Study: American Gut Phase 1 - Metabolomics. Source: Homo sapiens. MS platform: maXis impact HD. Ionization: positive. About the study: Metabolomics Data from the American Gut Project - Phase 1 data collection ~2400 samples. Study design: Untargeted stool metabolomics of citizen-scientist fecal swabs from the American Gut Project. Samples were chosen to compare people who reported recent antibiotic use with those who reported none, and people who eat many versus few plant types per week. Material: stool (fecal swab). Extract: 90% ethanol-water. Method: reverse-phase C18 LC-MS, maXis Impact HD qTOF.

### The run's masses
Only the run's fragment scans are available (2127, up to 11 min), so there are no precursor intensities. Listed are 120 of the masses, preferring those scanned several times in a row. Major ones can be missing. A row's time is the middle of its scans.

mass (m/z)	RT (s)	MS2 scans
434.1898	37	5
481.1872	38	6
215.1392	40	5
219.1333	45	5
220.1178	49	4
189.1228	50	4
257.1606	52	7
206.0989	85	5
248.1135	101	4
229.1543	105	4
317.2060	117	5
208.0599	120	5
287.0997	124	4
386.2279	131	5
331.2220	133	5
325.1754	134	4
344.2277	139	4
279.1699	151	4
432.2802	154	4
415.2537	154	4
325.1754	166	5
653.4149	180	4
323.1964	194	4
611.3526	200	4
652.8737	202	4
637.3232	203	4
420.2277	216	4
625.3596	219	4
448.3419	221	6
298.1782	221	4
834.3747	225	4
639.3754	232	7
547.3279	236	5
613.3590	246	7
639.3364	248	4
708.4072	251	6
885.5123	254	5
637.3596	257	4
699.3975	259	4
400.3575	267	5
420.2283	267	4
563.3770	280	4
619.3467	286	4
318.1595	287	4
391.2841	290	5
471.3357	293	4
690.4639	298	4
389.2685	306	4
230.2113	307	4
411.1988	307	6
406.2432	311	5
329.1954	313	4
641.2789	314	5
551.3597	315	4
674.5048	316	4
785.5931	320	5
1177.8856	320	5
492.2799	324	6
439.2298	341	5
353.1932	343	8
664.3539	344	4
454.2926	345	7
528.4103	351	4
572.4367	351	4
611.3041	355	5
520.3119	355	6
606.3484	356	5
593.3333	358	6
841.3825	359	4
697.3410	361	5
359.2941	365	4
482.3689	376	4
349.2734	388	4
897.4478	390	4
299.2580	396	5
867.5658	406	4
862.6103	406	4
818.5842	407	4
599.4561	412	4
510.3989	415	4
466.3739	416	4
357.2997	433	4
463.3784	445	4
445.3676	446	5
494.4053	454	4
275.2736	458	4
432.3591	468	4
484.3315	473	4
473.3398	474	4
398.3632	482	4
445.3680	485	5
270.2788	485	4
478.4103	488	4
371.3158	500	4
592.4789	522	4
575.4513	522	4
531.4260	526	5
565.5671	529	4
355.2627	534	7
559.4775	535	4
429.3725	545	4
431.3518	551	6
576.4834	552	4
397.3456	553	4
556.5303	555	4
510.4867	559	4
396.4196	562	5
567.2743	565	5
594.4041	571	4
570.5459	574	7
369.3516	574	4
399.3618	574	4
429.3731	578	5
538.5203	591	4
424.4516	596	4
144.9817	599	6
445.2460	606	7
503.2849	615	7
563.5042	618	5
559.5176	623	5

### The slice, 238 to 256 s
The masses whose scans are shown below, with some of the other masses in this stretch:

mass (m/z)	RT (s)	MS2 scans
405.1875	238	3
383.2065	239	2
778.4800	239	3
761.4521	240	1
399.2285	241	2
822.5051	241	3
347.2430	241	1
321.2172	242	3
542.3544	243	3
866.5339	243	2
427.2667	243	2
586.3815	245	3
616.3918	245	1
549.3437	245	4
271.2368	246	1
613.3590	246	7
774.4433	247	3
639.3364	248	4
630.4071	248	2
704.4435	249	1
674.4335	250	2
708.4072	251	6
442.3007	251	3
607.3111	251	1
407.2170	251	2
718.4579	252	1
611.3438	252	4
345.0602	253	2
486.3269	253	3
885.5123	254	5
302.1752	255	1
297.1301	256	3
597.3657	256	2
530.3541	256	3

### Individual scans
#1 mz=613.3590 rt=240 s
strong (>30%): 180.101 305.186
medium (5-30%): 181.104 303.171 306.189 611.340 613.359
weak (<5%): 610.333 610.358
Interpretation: Likely formula C33H48N4O7 ([M+H]+, ion C33H49N4O7+). Class: Tetrapyrroles and derivatives.
Peak assignments:
  180.101 C10H14NO2+
  303.171 C17H23N2O3+
  305.186 C17H25N2O3+
  613.359 precursor

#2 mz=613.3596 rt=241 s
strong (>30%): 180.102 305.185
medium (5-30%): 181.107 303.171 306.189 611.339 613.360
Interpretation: Likely formula C33H48N4O7 ([M+H]+, ion C33H49N4O7+). Class: Tetrapyrroles and derivatives.
Peak assignments:
  180.102 C10H14NO2+
  303.171 C17H23N2O3+
  305.185 C17H25N2O3+
  613.360 precursor

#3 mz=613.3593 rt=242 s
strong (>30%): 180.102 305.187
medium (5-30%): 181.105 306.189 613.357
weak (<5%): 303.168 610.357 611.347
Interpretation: Likely formula C33H48N4O7 ([M+H]+, ion C33H49N4O7+).
Peak assignments:
  180.102 C10H14NO2+
  305.187 C17H25N2O3+
  613.357 precursor

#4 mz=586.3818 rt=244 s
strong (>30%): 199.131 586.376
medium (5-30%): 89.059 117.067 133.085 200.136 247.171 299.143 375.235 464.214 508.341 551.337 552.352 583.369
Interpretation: Ion formula probably C27H56NO12+. This scan alone may not settle the call.

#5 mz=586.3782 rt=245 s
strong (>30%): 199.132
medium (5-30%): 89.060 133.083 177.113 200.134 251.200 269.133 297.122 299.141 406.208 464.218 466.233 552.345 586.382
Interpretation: Likely formula C27H52O12 ([M+NH4]+, ion C27H56NO12+). This scan alone may not settle the call.
Peak assignments:
  89.060 C4H9O2+
  199.132 C11H19O3+
  251.200 C16H27O2+
  269.133 C21H17+
  299.141 C22H19O+
  586.382 precursor

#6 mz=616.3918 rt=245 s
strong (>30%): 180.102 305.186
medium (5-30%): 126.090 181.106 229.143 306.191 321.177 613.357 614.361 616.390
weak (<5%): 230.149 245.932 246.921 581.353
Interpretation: Ion formula probably C28H58NO13+. This scan alone may not settle the call.
Peak assignments:
  180.102 C10H14NO2+
  229.143 C12H21O4+
  581.353 C28H53O12+
  616.390 precursor

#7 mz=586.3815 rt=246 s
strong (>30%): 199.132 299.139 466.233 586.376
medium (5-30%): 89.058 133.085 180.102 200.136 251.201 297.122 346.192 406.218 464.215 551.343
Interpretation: Likely formula C27H52O12 ([M+NH4]+, ion C27H56NO12+). This scan alone may not settle the call.
Peak assignments:
  133.085 C6H13O3+
  180.102 C10H14NO2+
  199.132 C11H19O3+
  251.201 C16H27O2+
  551.343 C27H51O11+
  586.376 precursor

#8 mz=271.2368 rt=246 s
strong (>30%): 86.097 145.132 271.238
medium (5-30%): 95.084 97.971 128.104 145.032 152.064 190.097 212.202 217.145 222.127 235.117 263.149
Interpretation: Likely formula C15H30N2O2 ([M+H]+, ion C15H31N2O2+). This scan alone may not settle the call.
Ranked candidates for C15H30N2O2 [M+H]+:
  CCCCCCCC(=O)NCCCCCNC(C)=O (in silico): 11%
  something else: 89%
Peak assignments:
  86.097 C5H12N+
  95.084 C7H11+
  145.132 C7H17N2O+
  271.238 precursor

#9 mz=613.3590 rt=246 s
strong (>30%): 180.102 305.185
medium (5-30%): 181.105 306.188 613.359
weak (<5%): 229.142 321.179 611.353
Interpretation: Ion formula probably C33H49N4O7+. Class: Tetrapyrroles and derivatives.
Peak assignments:
  180.102 C10H14NO2+
  305.185 C17H25N2O3+

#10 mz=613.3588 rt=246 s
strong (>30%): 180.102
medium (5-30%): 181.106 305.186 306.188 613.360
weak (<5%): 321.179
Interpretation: Ion formula probably C33H49N4O7+. Class: Tetrapyrroles and derivatives.
Peak assignments:
  180.102 C10H14NO2+
  305.186 C17H25N2O3+
  613.360 precursor

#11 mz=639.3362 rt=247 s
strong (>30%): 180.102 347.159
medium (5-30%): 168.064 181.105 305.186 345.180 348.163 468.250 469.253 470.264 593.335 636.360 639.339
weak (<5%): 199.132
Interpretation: Likely formula C34H46N4O8 ([M+H]+, ion C34H47N4O8+).
Peak assignments:
  168.064 C8H10NO3+
  180.102 C10H14NO2+
  199.132 C11H19O3+
  305.186 C17H25N2O3+
  345.180 C19H25N2O4+
  347.159 C18H23N2O5+
  469.253 C23H37N2O8+
  470.264 C26H36N3O5+
  593.335 C33H45N4O6+
  639.339 precursor

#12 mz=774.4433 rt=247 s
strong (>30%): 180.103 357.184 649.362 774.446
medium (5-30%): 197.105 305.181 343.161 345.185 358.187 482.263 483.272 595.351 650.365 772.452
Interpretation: Not annotated.

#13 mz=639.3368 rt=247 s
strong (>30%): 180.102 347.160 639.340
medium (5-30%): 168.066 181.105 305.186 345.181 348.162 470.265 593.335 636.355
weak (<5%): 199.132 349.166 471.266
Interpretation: Likely formula C34H46N4O8 ([M+H]+, ion C34H47N4O8+).
Peak assignments:
  168.066 C8H10NO3+
  180.102 C10H14NO2+
  305.186 C17H25N2O3+
  345.181 C19H25N2O4+
  347.160 C18H23N2O5+
  470.265 C26H36N3O5+
  639.340 precursor

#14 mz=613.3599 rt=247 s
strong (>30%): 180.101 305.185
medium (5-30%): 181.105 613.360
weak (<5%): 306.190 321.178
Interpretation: Ion formula probably C33H49N4O7+. Class: Tetrapyrroles and derivatives.
Peak assignments:
  180.101 C10H14NO2+
  305.185 C17H25N2O3+
  613.360 precursor

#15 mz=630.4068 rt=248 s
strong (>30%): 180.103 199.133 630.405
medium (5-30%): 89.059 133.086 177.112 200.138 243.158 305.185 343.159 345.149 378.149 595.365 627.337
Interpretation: Likely formula C29H56O13 ([M+NH4]+, ion C29H60NO13+). This scan alone may not settle the call.
Peak assignments:
  89.059 C4H9O2+
  133.086 C6H13O3+
  177.112 C8H17O4+
  199.133 C11H19O3+
  243.158 C13H23O4+
  343.159 C13H27O10+
  595.365 C29H55O12+
  630.405 precursor

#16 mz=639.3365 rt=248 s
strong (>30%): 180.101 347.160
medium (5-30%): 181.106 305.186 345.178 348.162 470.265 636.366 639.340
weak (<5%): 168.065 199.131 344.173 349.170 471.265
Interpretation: Likely formula C34H46N4O8 ([M+H]+, ion C34H47N4O8+).
Peak assignments:
  180.101 C10H14NO2+
  305.186 C17H25N2O3+
  345.178 C19H25N2O4+
  347.160 C18H23N2O5+
  639.340 precursor

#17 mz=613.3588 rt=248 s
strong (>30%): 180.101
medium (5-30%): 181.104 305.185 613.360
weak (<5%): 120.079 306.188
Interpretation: Ion formula probably C33H49N4O7+. Class: Tetrapyrroles and derivatives.
Peak assignments:
  180.101 C10H14NO2+
  305.185 C17H25N2O3+
  613.360 precursor

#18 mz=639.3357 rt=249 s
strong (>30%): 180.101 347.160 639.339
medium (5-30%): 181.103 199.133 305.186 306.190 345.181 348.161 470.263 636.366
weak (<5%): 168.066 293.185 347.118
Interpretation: Likely formula C34H46N4O8 ([M+H]+, ion C34H47N4O8+).
Peak assignments:
  180.101 C10H14NO2+
  199.133 C11H19O3+
  293.185 C16H25N2O3+
  305.186 C17H25N2O3+
  345.181 C19H25N2O4+
  347.160 C18H23N2O5+
  470.263 C26H36N3O5+
  639.339 precursor

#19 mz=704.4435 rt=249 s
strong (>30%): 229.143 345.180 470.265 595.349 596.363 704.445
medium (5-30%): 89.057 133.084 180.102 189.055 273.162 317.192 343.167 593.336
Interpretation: Ion formula C32H66NO15+; adduct and structure open. This scan alone may not settle the call.

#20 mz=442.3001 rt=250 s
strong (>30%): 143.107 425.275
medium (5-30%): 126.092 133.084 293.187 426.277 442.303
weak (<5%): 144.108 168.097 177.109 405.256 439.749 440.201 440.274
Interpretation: Low-mass fragments fit 143.107 C8H15O2+, 126.092 C7H12NO+.

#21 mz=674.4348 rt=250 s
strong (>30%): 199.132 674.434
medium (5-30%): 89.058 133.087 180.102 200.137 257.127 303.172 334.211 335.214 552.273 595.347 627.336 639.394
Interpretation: Ion formula probably C31H64NO14+. This scan alone may not settle the call.
Peak assignments:
  180.102 C10H14NO2+
  199.132 C11H19O3+
  303.172 C22H23O+
  639.394 C31H59O13+
  674.434 precursor

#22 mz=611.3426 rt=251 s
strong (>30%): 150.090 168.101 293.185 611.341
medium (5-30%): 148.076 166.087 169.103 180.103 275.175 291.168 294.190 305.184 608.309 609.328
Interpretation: Likely formula C33H46N4O7 ([M+H]+, ion C33H47N4O7+).
Peak assignments:
  148.076 C9H10NO+
  150.090 C9H12NO+
  168.101 C9H14NO2+
  275.175 C16H23N2O2+
  291.168 C16H23N2O3+
  293.185 C16H25N2O3+
  305.184 C17H25N2O3+
  611.341 precursor

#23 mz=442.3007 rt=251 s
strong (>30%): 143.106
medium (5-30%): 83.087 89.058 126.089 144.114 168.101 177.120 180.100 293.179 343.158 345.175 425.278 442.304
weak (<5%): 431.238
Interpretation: [M+NH4]+ of C20H40O9; best candidate, uncertain: CCCCCC(=O)OCCOCCOCCOCCOCCOCCOCCO. This scan alone may not settle the call.
Ranked candidates for C20H40O9 [M+NH4]+:
  CCCCCC(=O)OCCOCCOCCOCCOCCOCCOCCO: 70%
  something else: 30%
Peak assignments:
  143.106 C8H15O2+
  168.101 C9H14NO2+
  442.304 precursor

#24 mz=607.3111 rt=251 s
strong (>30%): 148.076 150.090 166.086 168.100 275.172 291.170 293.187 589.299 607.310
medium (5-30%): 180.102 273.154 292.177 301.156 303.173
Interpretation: Likely formula C33H42N4O7 ([M+H]+, ion C33H43N4O7+).
Peak assignments:
  150.090 C9H12NO+
  166.086 C9H12NO2+
  168.100 C7H12N4O+•
  180.102 C10H14NO2+
  273.154 C11H21N4O4+
  275.172 C11H23N4O4+
  291.170 C16H23N2O3+
  292.177 C16H24N2O3+•
  293.187 C19H23N3+•
  301.156 C20H19N3+•
  303.173 C22H23O+
  589.299 C33H41N4O6+
  607.310 precursor

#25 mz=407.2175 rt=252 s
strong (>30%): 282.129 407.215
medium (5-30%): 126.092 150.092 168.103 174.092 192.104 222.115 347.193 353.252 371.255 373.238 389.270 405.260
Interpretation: Low-mass fragments fit 150.092 C9H12NO+, 126.092 C7H12NO+.

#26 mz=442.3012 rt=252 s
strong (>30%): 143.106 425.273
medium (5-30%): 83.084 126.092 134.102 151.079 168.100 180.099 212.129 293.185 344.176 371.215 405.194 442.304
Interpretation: Ion formula C20H44NO9+; adduct and structure open. This scan alone may not settle the call.
Peak assignments:
  83.084 C6H11+
  143.106 C8H15O2+
  425.273 C20H41O9+
  442.304 precursor

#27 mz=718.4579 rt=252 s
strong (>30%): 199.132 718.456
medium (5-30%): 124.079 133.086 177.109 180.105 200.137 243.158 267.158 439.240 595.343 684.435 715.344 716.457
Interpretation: Ion formula probably C33H68NO15+. This scan alone may not settle the call.
Peak assignments:
  133.086 C6H13O3+
  199.132 C11H19O3+
  243.158 C13H23O4+
  267.158 C15H23O4+
  718.456 precursor

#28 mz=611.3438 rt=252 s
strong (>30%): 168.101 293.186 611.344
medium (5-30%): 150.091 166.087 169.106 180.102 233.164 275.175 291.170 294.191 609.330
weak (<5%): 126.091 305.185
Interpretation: Likely formula C33H46N4O7 ([M+H]+, ion C33H47N4O7+). Class: Tetrapyrroles and derivatives.
Peak assignments:
  150.091 C9H12NO+
  166.087 C9H12NO2+
  168.101 C9H14NO2+
  180.102 C10H14NO2+
  233.164 C14H21N2O+
  275.175 C16H23N2O2+
  291.170 C16H23N2O3+
  293.186 C16H25N2O3+
  305.185 C17H25N2O3+
  611.344 precursor

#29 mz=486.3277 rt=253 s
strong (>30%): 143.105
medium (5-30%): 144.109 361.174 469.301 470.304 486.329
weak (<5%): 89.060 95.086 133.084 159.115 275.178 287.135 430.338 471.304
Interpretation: Ion formula probably C22H48NO10+. Another ion of the same compound would help confirm this.
Peak assignments:
  89.060 C4H9O2+
  143.105 C8H15O2+
  469.301 C22H45O10+
  486.329 precursor

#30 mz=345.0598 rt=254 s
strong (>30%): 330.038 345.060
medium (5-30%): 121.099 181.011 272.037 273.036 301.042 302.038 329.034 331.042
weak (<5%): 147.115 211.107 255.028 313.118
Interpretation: Likely formula C17H12O8 ([M+H]+, ion C17H13O8+). Class: Flavonoids.
Ranked candidates for C17H12O8 [M+H]+:
  COc1cc2c(=O)oc3c(OC)c(O)cc4c(=O)oc(c1OC)c2c34: 7%
  COc1c(-c2ccc(O)c(O)c2)oc2c3oc(c3O)c(OC)c2c1=O: 4%
  something else: 89%
Peak assignments:
  330.038 C16H10O8+•
  345.060 precursor

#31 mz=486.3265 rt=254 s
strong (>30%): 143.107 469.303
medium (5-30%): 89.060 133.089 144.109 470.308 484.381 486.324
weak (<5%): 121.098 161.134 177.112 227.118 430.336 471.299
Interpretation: Ion formula probably C22H48NO10+. Another ion of the same compound would help confirm this.
Peak assignments:
  89.060 C4H9O2+
  143.107 C8H15O2+
  177.112 C8H17O4+
  486.324 precursor

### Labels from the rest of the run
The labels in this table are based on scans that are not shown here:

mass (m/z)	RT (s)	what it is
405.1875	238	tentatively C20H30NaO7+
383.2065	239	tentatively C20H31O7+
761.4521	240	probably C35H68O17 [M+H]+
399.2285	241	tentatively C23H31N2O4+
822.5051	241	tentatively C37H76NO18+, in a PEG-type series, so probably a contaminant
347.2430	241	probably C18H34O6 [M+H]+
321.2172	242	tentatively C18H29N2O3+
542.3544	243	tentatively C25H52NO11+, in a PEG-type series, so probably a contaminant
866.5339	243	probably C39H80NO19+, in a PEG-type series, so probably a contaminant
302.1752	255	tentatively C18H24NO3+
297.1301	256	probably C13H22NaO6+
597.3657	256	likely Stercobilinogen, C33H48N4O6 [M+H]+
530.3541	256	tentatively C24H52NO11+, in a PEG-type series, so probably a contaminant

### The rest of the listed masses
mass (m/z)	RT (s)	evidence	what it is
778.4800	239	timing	probably [M+NH4]+ of the molecule that gives 761.4521 (C35H68O17)
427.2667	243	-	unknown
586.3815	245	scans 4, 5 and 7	probably C27H52O12 [M+NH4]+, in a PEG-type series, so probably a contaminant
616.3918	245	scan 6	tentatively C28H58NO13+
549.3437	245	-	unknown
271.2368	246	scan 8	probably C15H30N2O2 [M+H]+
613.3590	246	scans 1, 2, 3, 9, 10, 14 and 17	probably C33H48N4O7 [M+H]+
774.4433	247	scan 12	unknown
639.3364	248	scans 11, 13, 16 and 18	probably C34H46N4O8 [M+H]+
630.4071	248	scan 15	probably C29H56O13 [M+NH4]+, in a PEG-type series, so probably a contaminant
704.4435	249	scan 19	probably C32H66NO15+
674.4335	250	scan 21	tentatively C31H64NO14+, in a PEG-type series, so probably a contaminant
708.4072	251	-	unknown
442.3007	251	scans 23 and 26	tentatively CCCCCC(=O)OCCOCCOCCOCCOCCOCCOCCO, C20H40O9 [M+NH4]+, usually a lab contaminant
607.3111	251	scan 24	probably C33H42N4O7 [M+H]+
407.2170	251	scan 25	unknown
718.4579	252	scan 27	tentatively C33H68NO15+, in a PEG-type series, so probably a contaminant
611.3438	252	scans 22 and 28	probably C33H46N4O7 [M+H]+
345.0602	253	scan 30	probably C17H12O8 [M+H]+
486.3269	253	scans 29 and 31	tentatively C22H48NO10+, in a PEG-type series, so probably a contaminant
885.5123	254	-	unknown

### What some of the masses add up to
- At 240 s, 2 masses probably come from one molecule, C35H68O17: 761.4521 [M+H]+ and 778.4800 [M+NH4]+.